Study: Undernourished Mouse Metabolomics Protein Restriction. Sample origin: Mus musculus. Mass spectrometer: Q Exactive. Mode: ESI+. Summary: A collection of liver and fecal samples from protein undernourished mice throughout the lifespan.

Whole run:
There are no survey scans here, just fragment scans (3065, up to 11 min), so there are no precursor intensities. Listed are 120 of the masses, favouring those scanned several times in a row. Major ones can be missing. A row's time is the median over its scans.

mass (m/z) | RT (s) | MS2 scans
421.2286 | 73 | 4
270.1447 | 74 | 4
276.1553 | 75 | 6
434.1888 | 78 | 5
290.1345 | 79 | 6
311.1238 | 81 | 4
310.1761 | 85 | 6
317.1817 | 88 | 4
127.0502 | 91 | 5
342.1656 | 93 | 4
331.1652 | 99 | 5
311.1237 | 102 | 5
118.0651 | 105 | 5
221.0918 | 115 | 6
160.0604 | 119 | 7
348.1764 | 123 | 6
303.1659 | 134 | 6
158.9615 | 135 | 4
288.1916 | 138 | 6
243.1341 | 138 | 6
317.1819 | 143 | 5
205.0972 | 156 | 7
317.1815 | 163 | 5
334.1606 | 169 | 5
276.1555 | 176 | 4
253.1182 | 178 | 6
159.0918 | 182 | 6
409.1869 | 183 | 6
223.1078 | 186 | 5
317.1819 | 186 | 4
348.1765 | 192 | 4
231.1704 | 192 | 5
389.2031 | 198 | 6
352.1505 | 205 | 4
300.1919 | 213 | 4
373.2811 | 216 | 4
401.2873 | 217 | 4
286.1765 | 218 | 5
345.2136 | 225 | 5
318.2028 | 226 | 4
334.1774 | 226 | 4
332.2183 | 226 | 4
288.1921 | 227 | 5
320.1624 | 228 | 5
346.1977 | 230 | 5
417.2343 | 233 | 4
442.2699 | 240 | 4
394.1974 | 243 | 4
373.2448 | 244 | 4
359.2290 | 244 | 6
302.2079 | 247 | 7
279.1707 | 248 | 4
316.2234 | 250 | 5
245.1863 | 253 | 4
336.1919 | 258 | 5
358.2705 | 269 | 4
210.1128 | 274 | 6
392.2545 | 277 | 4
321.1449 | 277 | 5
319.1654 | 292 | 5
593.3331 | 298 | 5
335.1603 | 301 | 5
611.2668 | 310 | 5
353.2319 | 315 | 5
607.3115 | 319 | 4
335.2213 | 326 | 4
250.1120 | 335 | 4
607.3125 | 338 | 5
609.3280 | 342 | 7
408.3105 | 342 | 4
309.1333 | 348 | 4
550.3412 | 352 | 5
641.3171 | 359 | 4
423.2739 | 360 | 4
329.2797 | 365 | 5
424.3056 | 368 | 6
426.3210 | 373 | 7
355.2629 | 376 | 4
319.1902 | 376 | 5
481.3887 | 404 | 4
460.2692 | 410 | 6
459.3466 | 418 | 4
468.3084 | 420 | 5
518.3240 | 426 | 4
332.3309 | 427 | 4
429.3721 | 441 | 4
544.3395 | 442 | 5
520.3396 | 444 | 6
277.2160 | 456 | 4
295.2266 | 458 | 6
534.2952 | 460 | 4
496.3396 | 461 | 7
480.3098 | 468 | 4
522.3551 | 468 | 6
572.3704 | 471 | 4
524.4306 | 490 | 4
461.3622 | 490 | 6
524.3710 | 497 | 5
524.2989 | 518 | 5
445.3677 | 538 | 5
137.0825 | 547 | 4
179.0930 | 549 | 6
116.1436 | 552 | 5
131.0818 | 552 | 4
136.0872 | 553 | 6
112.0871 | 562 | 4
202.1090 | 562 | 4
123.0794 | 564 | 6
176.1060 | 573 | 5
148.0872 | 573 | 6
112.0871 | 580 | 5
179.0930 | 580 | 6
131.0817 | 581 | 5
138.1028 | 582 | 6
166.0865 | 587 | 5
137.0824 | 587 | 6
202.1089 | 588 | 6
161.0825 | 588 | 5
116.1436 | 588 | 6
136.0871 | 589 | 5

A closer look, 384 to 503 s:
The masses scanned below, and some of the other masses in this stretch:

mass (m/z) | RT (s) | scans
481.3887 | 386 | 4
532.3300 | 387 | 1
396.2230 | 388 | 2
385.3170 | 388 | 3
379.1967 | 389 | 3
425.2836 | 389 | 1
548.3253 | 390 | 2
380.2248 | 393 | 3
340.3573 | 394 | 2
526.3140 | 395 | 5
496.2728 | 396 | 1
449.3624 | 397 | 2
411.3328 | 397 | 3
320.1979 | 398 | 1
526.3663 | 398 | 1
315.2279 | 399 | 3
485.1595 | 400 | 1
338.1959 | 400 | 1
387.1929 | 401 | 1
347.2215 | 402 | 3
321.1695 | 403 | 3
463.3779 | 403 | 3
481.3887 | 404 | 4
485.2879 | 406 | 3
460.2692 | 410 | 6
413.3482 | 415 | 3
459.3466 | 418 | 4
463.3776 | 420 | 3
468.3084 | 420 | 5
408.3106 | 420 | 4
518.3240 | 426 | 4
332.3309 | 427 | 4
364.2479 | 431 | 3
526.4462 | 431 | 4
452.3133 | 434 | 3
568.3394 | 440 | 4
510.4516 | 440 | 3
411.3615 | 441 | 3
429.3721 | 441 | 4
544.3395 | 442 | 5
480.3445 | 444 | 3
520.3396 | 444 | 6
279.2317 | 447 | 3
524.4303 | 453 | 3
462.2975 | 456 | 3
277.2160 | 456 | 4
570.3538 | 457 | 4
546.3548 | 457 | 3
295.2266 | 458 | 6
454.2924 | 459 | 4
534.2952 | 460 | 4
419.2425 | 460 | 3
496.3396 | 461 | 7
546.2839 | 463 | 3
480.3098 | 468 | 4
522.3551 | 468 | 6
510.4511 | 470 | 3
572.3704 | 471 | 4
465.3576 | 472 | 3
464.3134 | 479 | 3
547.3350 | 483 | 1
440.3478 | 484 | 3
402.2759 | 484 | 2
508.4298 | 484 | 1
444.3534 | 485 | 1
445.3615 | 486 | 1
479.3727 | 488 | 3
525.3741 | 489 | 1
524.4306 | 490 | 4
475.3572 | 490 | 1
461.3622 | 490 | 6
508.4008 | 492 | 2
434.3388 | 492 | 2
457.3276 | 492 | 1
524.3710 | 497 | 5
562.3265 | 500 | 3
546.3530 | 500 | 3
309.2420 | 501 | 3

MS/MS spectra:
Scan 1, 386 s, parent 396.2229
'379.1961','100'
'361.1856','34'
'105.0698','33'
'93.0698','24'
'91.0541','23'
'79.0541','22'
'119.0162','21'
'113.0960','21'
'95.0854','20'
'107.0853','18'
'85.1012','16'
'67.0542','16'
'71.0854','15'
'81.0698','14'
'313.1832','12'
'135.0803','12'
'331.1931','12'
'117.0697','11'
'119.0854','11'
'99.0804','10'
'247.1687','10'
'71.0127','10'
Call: Precursor loses NH3 to 379.1961, H2O + NH3 to 361.1856. Tentative formulas, best first: C17H34NO9+, score 0.80; C18H38NO4S2+, score 0.20. Top candidate: [M+NH4]+ of C17H30O9. Under C17H34NO9+: peaks explained: 379.1961 C17H31O9+, 361.1856 C17H29O8+, 247.1687 C16H23O2+, 135.0803 C9H11O+, 119.0854 C9H11+, 117.0697 C9H9+, 113.0960 C7H13O+, 107.0853 C8H11+, 105.0698 C8H9+, 99.0804 C6H11O+, 95.0854 C7H11+, 93.0698 C7H9+, 91.0541 C7H7+, 85.1012 C6H13+, 81.0698 C6H9+, 79.0541 C6H7+, 71.0854 C5H11+, 71.0127 C3H3O2+, 67.0542 C5H7+.

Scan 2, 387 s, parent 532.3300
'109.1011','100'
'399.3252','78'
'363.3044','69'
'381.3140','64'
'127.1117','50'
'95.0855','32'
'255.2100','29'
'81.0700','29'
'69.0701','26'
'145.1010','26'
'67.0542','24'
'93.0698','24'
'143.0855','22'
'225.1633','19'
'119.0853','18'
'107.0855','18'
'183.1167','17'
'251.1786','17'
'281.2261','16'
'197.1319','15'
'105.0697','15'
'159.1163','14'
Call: Ion formula probably C27H50NO7S+.
Peaks:
- 67.0542 = C5H7+
- 69.0701 = C5H9+
- 81.0700 = C6H9+
- 93.0698 = C7H9+
- 95.0855 = C7H11+
- 105.0697 = C8H9+
- 107.0855 = C8H11+
- 109.1011 = C8H13+
- 119.0853 = C9H11+
- 127.1117 = C8H15O+
- 143.0855 = C11H11+
- 145.1010 = C11H13+
- 159.1163 = C12H15+
- 183.1167 = C14H15+
- 197.1319 = C15H17+
- 225.1633 = C17H21+
- 251.1786 = C19H23+
- 255.2100 = C19H27+
- 281.2261 = C21H29+

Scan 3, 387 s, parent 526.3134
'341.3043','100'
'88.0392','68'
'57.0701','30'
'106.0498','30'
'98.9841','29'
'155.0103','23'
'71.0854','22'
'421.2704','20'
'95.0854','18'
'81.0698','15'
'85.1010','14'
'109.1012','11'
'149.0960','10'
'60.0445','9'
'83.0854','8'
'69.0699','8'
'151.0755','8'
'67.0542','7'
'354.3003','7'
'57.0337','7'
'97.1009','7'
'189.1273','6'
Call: Tentatively the lipid LPS 18:0 (C24H48NO9P, [M+H]+).
Peaks:
- 57.0337 = C3H5O+
- 57.0701 = C4H9+
- 60.0445 = C2H6NO+
- 67.0542 = C5H7+
- 69.0699 = C5H9+
- 71.0854 = C5H11+
- 81.0698 = C6H9+
- 83.0854 = C6H11+
- 85.1010 = C6H13+
- 88.0392 = C3H6NO2+
- 95.0854 = C7H11+
- 97.1009 = C7H13+
- 98.9841 = H4O4P+
- 106.0498 = C3H8NO3+
- 109.1012 = C8H13+
- 149.0960 = C10H13O+
- 151.0755 = C9H11O2+
- 155.0103 = C3H8O5P+
- 189.1273 = C13H17O+
- 341.3043 = C21H41O3+ (loss of C3H8NO6P)
- 354.3003 = C21H40NO3+ (loss of C3H9O6P)
- 421.2704 = C21H42O6P+ (loss of C3H7NO3)

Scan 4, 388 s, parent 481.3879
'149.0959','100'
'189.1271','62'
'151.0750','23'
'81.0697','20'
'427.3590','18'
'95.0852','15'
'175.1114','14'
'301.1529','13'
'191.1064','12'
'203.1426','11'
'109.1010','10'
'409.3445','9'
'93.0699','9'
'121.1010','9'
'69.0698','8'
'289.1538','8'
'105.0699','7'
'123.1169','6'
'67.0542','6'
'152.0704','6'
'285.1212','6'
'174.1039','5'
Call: C29H53O5+; most likely C29H52O5 as [M+H]+. No structure assigned.
Peaks:
- 67.0542 = C5H7+
- 69.0698 = C5H9+
- 81.0697 = C6H9+
- 93.0699 = C7H9+
- 95.0852 = C7H11+
- 105.0699 = C8H9+
- 109.1010 = C8H13+
- 121.1010 = C9H13+
- 123.1169 = C9H15+
- 149.0959 = C10H13O+
- 151.0750 = C9H11O2+
- 175.1114 = C12H15O+
- 189.1271 = C13H17O+
- 191.1064 = C12H15O2+
- 203.1426 = C14H19O+
- 409.3445 = C29H45O+

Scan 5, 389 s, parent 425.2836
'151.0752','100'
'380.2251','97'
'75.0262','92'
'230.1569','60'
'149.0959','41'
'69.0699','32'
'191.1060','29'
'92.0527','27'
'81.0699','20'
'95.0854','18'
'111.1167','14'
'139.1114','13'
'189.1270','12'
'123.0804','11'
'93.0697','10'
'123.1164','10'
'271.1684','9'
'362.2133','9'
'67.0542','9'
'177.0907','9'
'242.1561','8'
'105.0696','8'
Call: Precursor loses C2H7N to 380.2251. Tentative formulas, best first: C23H41N2O3S+, score 0.61. Top candidate: [M+H]+ of C23H40N2O3S. Under C23H41N2O3S+: fragments: 380.2251 C21H34NO3S+, 362.2133 C21H32NO2S+, 242.1561 C13H24NOS+, 230.1569 C12H24NOS+, 191.1060 C12H15O2+, 189.1270 C13H17O+, 177.0907 C11H13O2+, 151.0752 C9H11O2+, 149.0959 C10H13O+, 139.1114 C9H15O+, 123.1164 C9H15+, 123.0804 C8H11O+, 111.1167 C8H15+, 105.0696 C8H9+, 95.0854 C7H11+, 93.0697 C7H9+, 92.0527 C3H10NS+, 81.0699 C6H9+, 75.0262 C3H7S+, 69.0699 C5H9+, 67.0542 C5H7+.

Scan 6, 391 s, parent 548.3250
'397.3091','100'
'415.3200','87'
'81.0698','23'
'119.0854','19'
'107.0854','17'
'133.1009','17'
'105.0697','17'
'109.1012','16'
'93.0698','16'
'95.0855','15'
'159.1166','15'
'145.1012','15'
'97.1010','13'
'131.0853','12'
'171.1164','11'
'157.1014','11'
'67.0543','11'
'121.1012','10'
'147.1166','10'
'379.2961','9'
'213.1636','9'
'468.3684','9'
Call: C27H50NO8S+; most likely C27H46O8S as [M+NH4]+. No structure assigned. Likely class: Steroids and steroid derivatives.
Peaks:
- 67.0543 = C5H7+
- 81.0698 = C6H9+
- 93.0698 = C7H9+
- 95.0855 = C7H11+
- 97.1010 = C7H13+
- 105.0697 = C8H9+
- 107.0854 = C8H11+
- 109.1012 = C8H13+
- 119.0854 = C9H11+
- 121.1012 = C9H13+
- 131.0853 = C10H11+
- 133.1009 = C10H13+
- 145.1012 = C11H13+
- 147.1166 = C11H15+
- 157.1014 = C12H13+
- 159.1166 = C12H15+
- 171.1164 = C13H15+
- 213.1636 = C16H21+
- 468.3684 = C27H50NO5+ (loss of SO3)
Possible structures for C27H46O8S [M+NH4]+ (probability):
- 0.10 CC(CCCC(C)C1CCC2C3C(O)CC4CC(OS(=O)(=O)O)CCC4(C)C3CC(O)C12C)C(=O)O (in silico)
- 0.90 something else

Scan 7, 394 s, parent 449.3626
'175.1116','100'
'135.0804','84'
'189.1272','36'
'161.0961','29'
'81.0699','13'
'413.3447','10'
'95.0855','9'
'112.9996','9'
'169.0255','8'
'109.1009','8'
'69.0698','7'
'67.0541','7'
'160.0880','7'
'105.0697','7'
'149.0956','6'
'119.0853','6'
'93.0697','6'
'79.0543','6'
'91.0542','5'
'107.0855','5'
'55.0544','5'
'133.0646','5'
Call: Ion formula probably C28H49O4+.
Peaks:
- 55.0544 = C4H7+
- 67.0541 = C5H7+
- 69.0698 = C5H9+
- 79.0543 = C6H7+
- 81.0699 = C6H9+
- 91.0542 = C7H7+
- 93.0697 = C7H9+
- 95.0855 = C7H11+
- 105.0697 = C8H9+
- 107.0855 = C8H11+
- 109.1009 = C8H13+
- 119.0853 = C9H11+
- 133.0646 = C9H9O+
- 135.0804 = C9H11O+
- 149.0956 = C10H13O+
- 161.0961 = C11H13O+
- 175.1116 = C12H15O+
- 189.1272 = C13H17O+

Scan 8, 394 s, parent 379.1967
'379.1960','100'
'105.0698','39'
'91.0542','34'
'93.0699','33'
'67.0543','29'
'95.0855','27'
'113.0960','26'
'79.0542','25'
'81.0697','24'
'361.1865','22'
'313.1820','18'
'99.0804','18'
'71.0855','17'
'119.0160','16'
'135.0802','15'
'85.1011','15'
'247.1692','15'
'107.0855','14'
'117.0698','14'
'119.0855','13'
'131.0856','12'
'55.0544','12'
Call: Precursor loses H2O to 361.1865. Tentative formulas, best first: C17H31O9+, score 0.85. Top candidate: [M+H]+ of C17H30O9. Under C17H31O9+: assigned product ions: 361.1865 C17H29O8+, 247.1692 C16H23O2+, 135.0802 C9H11O+, 131.0856 C10H11+, 119.0855 C9H11+, 117.0698 C9H9+, 113.0960 C7H13O+, 107.0855 C8H11+, 105.0698 C8H9+, 99.0804 C6H11O+, 95.0855 C7H11+, 93.0699 C7H9+, 91.0542 C7H7+, 85.1011 C6H13+, 81.0697 C6H9+, 79.0542 C6H7+, 71.0855 C5H11+, 67.0543 C5H7+, 55.0544 C4H7+.

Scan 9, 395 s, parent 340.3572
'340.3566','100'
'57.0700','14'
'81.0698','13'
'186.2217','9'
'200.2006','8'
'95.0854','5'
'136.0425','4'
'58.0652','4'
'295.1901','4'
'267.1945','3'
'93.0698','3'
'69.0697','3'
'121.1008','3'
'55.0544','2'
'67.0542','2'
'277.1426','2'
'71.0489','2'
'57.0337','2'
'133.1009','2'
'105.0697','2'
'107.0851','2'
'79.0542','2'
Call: C22H46NO+; most likely C22H45NO as [M+H]+. No structure assigned.
Peaks:
- 55.0544 = C4H7+
- 57.0337 = C3H5O+
- 57.0700 = C4H9+
- 58.0652 = C3H8N+
- 67.0542 = C5H7+
- 69.0697 = C5H9+
- 71.0489 = C4H7O+
- 79.0542 = C6H7+
- 81.0698 = C6H9+
- 93.0698 = C7H9+
- 95.0854 = C7H11+
- 107.0851 = C8H11+
- 121.1008 = C9H13+
- 186.2217 = C12H28N+ (loss of C10H18O)
- 200.2006 = C12H26NO+ (loss of C10H20)
- 340.3566 = precursor

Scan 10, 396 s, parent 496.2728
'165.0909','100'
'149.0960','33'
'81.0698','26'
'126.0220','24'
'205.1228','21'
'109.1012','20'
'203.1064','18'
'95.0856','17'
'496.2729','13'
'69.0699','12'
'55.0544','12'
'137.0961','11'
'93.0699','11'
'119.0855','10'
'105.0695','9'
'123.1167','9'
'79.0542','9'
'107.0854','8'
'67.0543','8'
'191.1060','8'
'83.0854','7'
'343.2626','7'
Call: Ion formula probably C26H42NO6S+.
Peaks:
- 55.0544 = C4H7+
- 67.0543 = C5H7+
- 69.0699 = C5H9+
- 79.0542 = C6H7+
- 81.0698 = C6H9+
- 83.0854 = C6H11+
- 93.0699 = C7H9+
- 95.0856 = C7H11+
- 105.0695 = C8H9+
- 107.0854 = C8H11+
- 109.1012 = C8H13+
- 119.0855 = C9H11+
- 123.1167 = C9H15+
- 126.0220 = C2H8NO3S+
- 137.0961 = C9H13O+
- 149.0960 = C10H13O+
- 165.0909 = C10H13O2+
- 191.1060 = C12H15O2+
- 203.1064 = C13H15O2+
- 205.1228 = C13H17O2+
- 343.2626 = C23H35O2+ (loss of C3H7NO4S)
- 496.2729 = precursor
Possible structures for C26H41NO6S [M+H]+ (probability):
- 0.11 CC(=CCCC1(C)CCc2c(C)c(O)c(C)c(C)c2O1)CCCC(C)C(=O)NCCS(=O)(=O)O (in silico)
- 0.89 something else

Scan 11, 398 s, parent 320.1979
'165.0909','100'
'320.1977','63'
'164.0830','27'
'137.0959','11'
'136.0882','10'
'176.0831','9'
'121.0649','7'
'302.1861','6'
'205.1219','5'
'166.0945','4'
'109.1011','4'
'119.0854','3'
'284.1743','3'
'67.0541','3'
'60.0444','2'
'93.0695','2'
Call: Tentative formulas, best first: C15H31NO4P+, score 0.61; C17H26N3O3+, score 0.37. Top candidate: [M+H]+ of C15H30NO4P. Under C15H31NO4P+: fragments: 137.0959 C9H13O+, 121.0649 C8H9O+.

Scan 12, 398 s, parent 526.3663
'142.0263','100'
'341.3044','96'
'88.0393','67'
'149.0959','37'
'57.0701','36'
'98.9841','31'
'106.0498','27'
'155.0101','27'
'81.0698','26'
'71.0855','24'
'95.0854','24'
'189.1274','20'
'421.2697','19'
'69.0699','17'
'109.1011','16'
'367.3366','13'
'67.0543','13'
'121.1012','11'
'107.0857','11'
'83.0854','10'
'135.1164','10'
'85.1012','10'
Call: Low-mass fragments fit 149.0959 C10H13O+, 135.1164 C10H15+, 121.1012 C9H13+, 109.1011 C8H13+, 107.0857 C8H11+, 106.0498 C3H8NO3+, 95.0854 C7H11+, 88.0393 C3H6NO2+, 85.1012 C6H13+, 83.0854 C6H11+, 81.0698 C6H9+, 71.0855 C5H11+, 69.0699 C5H9+, 67.0543 C5H7+, 57.0701 C4H9+. Tentative formulas, best first: C29H53NO5P+, score 0.11.

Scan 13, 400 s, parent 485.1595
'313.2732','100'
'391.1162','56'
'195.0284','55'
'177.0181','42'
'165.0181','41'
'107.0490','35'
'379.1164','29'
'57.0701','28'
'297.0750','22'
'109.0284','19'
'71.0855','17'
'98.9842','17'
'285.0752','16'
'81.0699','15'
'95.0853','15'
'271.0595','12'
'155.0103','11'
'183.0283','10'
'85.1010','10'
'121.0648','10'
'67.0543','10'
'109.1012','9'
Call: C29H25O7+; most likely C29H24O7 as [M+H]+. No structure assigned.
Peaks:
- 57.0701 = C4H9+
- 67.0543 = C5H7+
- 71.0855 = C5H11+
- 81.0699 = C6H9+
- 85.1010 = C6H13+
- 95.0853 = C7H11+
- 107.0490 = C7H7O+
- 109.0284 = C6H5O2+
- 109.1012 = C8H13+
- 121.0648 = C8H9O+
- 165.0181 = C8H5O4+
- 177.0181 = C9H5O4+
- 183.0283 = C8H7O5+
- 195.0284 = C9H7O5+
- 271.0595 = C15H11O5+
- 285.0752 = C16H13O5+
- 297.0750 = C17H13O5+ (loss of C12H12O2)
- 379.1164 = C22H19O6+ (loss of C7H6O)
- 391.1162 = C23H19O6+ (loss of C6H6O)

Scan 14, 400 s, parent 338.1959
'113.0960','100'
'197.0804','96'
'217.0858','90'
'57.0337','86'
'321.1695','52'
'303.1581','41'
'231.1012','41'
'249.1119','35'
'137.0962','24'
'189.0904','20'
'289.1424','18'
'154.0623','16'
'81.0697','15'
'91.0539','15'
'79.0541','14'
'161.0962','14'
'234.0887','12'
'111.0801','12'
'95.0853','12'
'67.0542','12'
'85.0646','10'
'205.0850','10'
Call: Ion formula probably C18H28NO5+.
Peaks:
- 57.0337 = C3H5O+
- 67.0542 = C5H7+
- 79.0541 = C6H7+
- 81.0697 = C6H9+
- 85.0646 = C5H9O+
- 91.0539 = C7H7+
- 95.0853 = C7H11+
- 111.0801 = C7H11O+
- 113.0960 = C7H13O+
- 137.0962 = C9H13O+
- 154.0623 = C8H10O3+•
- 161.0962 = C11H13O+ (loss of C7H15NO4)
- 189.0904 = C12H13O2+ (loss of C6H15NO3)
- 197.0804 = C10H13O4+ (loss of C8H15NO)
- 205.0850 = C12H13O3+ (loss of C6H15NO2)
- 234.0887 = C13H14O4+•
- 249.1119 = C14H17O4+ (loss of C4H11NO)
- 289.1424 = C17H21O4+
- 303.1581 = C18H23O4+ (loss of H2O + NH3)
- 321.1695 = C18H25O5+ (loss of NH3)
Possible structures for C18H24O5 [M+NH4]+ (probability):
- 0.13 CCC(=O)CCC1(C)C=Cc2c(C)c(O)c(OC)c(OC)c2O1 (in silico)
- 0.03 Pseudoalteromone A, COC1=C(OC)C(=O)C(CC=C(C)CCCC(C)=O)=C(C)C1=O
- 0.84 something else

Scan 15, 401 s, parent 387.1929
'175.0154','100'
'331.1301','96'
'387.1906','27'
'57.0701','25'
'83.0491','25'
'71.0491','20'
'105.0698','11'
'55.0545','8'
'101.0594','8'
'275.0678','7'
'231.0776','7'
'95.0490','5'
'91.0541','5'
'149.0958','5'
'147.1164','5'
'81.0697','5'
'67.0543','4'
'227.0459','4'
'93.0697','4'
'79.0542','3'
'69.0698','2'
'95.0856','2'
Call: Ion formula probably C21H27N2O5+.

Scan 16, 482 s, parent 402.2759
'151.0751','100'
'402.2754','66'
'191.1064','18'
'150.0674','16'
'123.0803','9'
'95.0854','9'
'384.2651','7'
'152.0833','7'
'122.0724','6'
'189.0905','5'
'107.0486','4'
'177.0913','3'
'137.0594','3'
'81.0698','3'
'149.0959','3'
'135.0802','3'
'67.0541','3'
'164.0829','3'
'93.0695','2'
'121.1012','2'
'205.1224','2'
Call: Tentative formulas, best first: C23H36N3O3+, score 0.81. Top candidate: [M+H]+ of C23H35N3O3. Under C23H36N3O3+: fragment formulas: 384.2651 C23H34N3O2+, 191.1064 C12H15O2+, 189.0905 C12H13O2+, 151.0751 C9H11O2+, 123.0803 C8H11O+, 95.0854 C7H11+.

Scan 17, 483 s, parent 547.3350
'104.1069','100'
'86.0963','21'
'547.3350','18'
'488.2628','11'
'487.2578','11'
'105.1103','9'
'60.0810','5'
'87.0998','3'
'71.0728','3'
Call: Precursor loses C3H9N to 488.2628. Low-mass fragments fit 104.1069 C5H14NO+, 86.0963 C5H12N+. Often a marker: 104.1069 (choline); isomers are possible. Tentative formulas, best first: C28H48N2NaO7+, score 0.45.

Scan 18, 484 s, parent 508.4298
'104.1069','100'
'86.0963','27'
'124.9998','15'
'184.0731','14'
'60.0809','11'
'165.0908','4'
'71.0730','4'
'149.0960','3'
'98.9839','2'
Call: Low-mass fragments fit 104.1069 C5H14NO+, 86.0963 C5H12N+, 60.0809 C3H10N+. Often a marker: 104.1069 (choline); isomers are possible.

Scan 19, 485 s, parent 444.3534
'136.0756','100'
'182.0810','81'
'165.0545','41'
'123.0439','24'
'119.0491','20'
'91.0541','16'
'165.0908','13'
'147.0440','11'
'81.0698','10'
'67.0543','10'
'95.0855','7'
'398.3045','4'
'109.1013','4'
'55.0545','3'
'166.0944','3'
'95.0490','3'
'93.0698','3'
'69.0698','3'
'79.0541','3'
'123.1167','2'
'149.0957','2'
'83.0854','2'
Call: Low-mass fragments fit 136.0756 C8H10NO+, 123.0439 C7H7O2+, 95.0855 C7H11+, 91.0541 C7H7+, 81.0698 C6H9+, 67.0543 C5H7+. Often a marker: 136.0756 (tyrosine immonium), 91.0541 (benzyl or tropylium); isomers are possible.

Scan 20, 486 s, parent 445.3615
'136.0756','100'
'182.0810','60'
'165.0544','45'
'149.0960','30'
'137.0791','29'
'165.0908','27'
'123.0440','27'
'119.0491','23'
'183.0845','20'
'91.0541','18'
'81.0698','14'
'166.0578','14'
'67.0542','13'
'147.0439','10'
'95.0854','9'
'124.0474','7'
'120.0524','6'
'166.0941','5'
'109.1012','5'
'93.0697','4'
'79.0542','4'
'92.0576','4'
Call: Low-mass fragments fit 149.0960 C10H13O+, 136.0756 C8H10NO+, 123.0440 C7H7O2+, 95.0854 C7H11+, 91.0541 C7H7+, 81.0698 C6H9+, 67.0542 C5H7+. Often a marker: 136.0756 (tyrosine immonium), 91.0541 (benzyl or tropylium); isomers are possible.

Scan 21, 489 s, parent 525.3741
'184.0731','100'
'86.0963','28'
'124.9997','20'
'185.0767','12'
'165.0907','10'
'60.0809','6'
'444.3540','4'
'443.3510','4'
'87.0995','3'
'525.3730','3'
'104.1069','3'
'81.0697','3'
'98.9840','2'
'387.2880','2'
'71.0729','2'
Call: Ion formula C26H55NO7P+; adduct and structure open. What was isolated is the M+1 isotope of that ion.

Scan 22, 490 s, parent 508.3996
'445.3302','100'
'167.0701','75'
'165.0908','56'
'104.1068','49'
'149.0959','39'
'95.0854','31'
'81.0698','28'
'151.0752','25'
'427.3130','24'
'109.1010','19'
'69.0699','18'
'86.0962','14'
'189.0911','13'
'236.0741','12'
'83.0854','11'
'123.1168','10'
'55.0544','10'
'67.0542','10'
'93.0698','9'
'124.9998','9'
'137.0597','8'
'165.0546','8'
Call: Ion formula probably C30H54NO5+. A better scan would help confirm this.
Peaks:
- 55.0544 = C4H7+
- 67.0542 = C5H7+
- 69.0699 = C5H9+
- 81.0698 = C6H9+
- 83.0854 = C6H11+
- 93.0698 = C7H9+
- 95.0854 = C7H11+
- 109.1010 = C8H13+
- 123.1168 = C9H15+
- 137.0597 = C8H9O2+
- 149.0959 = C10H13O+
- 151.0752 = C9H11O2+
- 165.0546 = C9H9O3+
- 165.0908 = C10H13O2+
- 167.0701 = C9H11O3+
- 189.0911 = C12H13O2+
- 445.3302 = C28H45O4+

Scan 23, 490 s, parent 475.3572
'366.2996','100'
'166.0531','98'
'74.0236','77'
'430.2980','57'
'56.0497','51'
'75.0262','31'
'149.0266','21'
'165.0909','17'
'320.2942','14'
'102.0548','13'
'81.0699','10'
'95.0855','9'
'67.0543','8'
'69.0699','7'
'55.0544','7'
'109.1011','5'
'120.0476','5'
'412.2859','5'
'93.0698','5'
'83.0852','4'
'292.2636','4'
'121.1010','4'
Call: Precursor loses C2H7N to 430.2980. Low-mass fragments fit 109.1011 C8H13+, 102.0548 C4H8NO2+, 95.0855 C7H11+, 81.0699 C6H9+, 74.0236 C2H4NO2+, 69.0699 C5H9+, 67.0543 C5H7+, 56.0497 C3H6N+, 55.0544 C4H7+. Tentative formulas, best first: C25H51N2O4S+, score 0.08.

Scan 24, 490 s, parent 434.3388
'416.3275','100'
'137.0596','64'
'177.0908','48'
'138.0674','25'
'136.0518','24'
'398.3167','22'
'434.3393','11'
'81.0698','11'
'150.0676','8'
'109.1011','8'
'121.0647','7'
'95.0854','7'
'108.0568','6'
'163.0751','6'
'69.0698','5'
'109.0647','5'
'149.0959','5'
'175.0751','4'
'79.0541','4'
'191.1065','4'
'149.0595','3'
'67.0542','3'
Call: Precursor loses H2O to 416.3275, 2 H2O to 398.3167. Tentative formulas, best first: C25H44N3O3+, score 0.63. Top candidate: [M+H]+ of C25H43N3O3. Under C25H44N3O3+: assigned product ions: 416.3275 C25H42N3O2+, 398.3167 C25H40N3O+, 177.0908 C11H13O2+, 175.0751 C11H11O2+, 163.0751 C10H11O2+, 149.0959 C10H13O+, 137.0596 C8H9O2+, 121.0647 C8H9O+, 109.1011 C8H13+, 109.0647 C7H9O+, 95.0854 C7H11+, 81.0698 C6H9+, 69.0698 C5H9+.

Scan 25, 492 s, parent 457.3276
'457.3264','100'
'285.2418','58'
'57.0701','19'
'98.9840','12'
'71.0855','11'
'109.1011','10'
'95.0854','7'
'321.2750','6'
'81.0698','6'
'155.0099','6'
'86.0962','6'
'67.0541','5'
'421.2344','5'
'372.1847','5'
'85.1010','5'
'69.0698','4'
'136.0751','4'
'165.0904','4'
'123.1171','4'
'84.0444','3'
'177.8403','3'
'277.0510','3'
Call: Ion formula probably C27H46NaO4+. This ion alone may not settle the call.
Peaks:
- 57.0701 = C4H9+
- 67.0541 = C5H7+
- 69.0698 = C5H9+
- 71.0855 = C5H11+
- 81.0698 = C6H9+
- 85.1010 = C6H13+
- 95.0854 = C7H11+
- 109.1011 = C8H13+
- 123.1171 = C9H15+
- 165.0904 = C10H13O2+
- 285.2418 = C17H33O3+ (loss of C10H13NaO)
- 321.2750 = C19H38NaO2+ (loss of C8H8O2)
- 457.3264 = precursor

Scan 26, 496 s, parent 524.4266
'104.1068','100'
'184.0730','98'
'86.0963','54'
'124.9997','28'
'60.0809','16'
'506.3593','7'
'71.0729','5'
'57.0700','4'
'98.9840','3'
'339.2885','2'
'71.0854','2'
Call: Low-mass fragments fit 104.1068 C5H14NO+, 86.0963 C5H12N+, 60.0809 C3H10N+. Often a marker: 104.1068 (choline); isomers are possible.

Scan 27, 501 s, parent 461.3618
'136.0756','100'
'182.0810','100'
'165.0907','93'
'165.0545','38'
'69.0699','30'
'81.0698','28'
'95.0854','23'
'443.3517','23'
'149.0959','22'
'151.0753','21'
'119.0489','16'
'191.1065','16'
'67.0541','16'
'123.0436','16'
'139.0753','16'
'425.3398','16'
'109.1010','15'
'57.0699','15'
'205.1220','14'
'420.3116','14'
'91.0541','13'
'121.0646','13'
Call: Ion formula probably C29H49O4+.
Peaks:
- 57.0699 = C4H9+
- 67.0541 = C5H7+
- 69.0699 = C5H9+
- 81.0698 = C6H9+
- 91.0541 = C7H7+
- 95.0854 = C7H11+
- 109.1010 = C8H13+
- 119.0489 = C8H7O+
- 121.0646 = C8H9O+
- 123.0436 = C7H7O2+
- 139.0753 = C8H11O2+
- 149.0959 = C10H13O+
- 151.0753 = C9H11O2+
- 165.0545 = C9H9O3+
- 165.0907 = C10H13O2+
- 191.1065 = C12H15O2+
- 205.1220 = C13H17O2+
- 425.3398 = C29H45O2+ (loss of 2 H2O)
- 443.3517 = C29H47O3+ (loss of H2O)

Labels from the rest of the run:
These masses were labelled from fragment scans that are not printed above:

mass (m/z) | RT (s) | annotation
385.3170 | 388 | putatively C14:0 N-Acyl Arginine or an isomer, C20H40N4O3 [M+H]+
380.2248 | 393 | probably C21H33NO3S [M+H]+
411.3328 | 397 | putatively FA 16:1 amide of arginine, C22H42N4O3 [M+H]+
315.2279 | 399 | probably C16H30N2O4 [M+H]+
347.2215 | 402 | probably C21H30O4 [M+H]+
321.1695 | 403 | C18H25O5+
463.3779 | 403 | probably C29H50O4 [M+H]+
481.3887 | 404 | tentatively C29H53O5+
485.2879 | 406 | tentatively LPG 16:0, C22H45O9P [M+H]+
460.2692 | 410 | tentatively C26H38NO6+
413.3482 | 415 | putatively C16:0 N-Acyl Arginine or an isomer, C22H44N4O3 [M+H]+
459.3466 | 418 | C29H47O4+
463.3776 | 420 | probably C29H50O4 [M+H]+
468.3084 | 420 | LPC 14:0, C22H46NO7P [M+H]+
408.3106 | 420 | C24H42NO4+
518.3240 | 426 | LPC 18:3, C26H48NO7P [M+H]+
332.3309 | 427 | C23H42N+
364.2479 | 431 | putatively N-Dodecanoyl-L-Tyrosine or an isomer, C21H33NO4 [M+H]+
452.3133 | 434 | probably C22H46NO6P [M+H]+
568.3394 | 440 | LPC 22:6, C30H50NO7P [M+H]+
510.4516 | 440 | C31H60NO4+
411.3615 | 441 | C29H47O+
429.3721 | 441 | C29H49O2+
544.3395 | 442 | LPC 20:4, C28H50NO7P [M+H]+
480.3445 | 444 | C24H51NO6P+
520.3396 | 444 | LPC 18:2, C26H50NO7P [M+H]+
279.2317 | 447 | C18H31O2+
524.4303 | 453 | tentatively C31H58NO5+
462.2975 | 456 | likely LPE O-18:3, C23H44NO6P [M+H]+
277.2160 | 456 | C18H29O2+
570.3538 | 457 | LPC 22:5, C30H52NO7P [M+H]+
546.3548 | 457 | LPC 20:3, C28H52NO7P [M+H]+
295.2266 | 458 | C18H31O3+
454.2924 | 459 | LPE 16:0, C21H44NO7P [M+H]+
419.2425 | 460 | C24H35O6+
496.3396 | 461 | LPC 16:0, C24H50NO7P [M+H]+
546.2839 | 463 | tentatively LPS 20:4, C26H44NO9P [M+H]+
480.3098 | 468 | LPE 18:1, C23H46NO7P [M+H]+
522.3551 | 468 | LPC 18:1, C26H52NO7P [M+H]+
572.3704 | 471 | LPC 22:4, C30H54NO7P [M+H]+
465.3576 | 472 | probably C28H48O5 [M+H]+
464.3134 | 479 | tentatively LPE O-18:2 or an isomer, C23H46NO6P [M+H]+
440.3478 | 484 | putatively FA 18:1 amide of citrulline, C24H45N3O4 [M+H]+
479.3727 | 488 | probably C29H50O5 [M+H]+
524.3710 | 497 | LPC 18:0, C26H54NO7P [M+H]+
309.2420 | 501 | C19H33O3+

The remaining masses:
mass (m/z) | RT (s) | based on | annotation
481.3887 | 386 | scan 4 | probably C29H52O5 [M+H]+
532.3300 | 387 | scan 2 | tentatively C27H50NO7S+
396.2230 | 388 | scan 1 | unassigned
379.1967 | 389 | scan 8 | unassigned
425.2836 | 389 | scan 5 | unassigned
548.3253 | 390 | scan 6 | probably C27H46O8S [M+NH4]+
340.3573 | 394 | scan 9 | probably C22H45NO [M+H]+
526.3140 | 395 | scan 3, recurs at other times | tentatively LPS 18:0, C24H48NO9P [M+H]+ (perhaps background, or a peak's tail)
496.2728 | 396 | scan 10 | tentatively C26H42NO6S+
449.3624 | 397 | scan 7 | tentatively C28H49O4+
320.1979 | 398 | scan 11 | unassigned
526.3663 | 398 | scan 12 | unassigned
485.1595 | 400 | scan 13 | probably C29H24O7 [M+H]+
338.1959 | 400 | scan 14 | tentatively C18H28NO5+
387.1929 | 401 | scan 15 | tentatively C21H27N2O5+
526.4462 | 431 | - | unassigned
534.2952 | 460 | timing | probably [M+K]+ of the molecule that gives 496.3396 (LPC 16:0)
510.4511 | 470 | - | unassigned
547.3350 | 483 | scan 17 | unassigned
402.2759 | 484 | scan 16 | unassigned
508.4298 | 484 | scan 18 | unassigned
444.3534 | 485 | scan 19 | unassigned
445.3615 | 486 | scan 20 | unassigned
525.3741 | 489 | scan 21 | perhaps an isotope peak of C26H55NO7P+
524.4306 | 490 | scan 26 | unassigned
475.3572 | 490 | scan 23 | unassigned
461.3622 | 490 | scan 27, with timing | probably [M+H-H2O]+ of the molecule that gives 479.3727 (C29H50O5)
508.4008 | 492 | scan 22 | tentatively C30H54NO5+
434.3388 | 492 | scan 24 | unassigned
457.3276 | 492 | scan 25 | tentatively C27H46NaO4+
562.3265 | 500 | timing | probably [M+K]+ of the molecule that gives 524.3710 (LPC 18:0)
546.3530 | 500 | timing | probably [M+Na]+ of the molecule that gives 524.3710 (LPC 18:0)

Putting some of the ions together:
- At 461 s, 2 masses probably come from one molecule, LPC 16:0 (C24H50NO7P): 496.3396 [M+H]+ and 534.2952 [M+K]+.
- At 488 s, 2 masses probably come from one molecule, C29H50O5: 479.3727 [M+H]+ and 461.3622 [M+H-H2O]+.
- At 497 s, 3 masses probably come from one molecule, LPC 18:0 (C26H54NO7P): 524.3710 [M+H]+, 546.3530 [M+Na]+ and 562.3265 [M+K]+.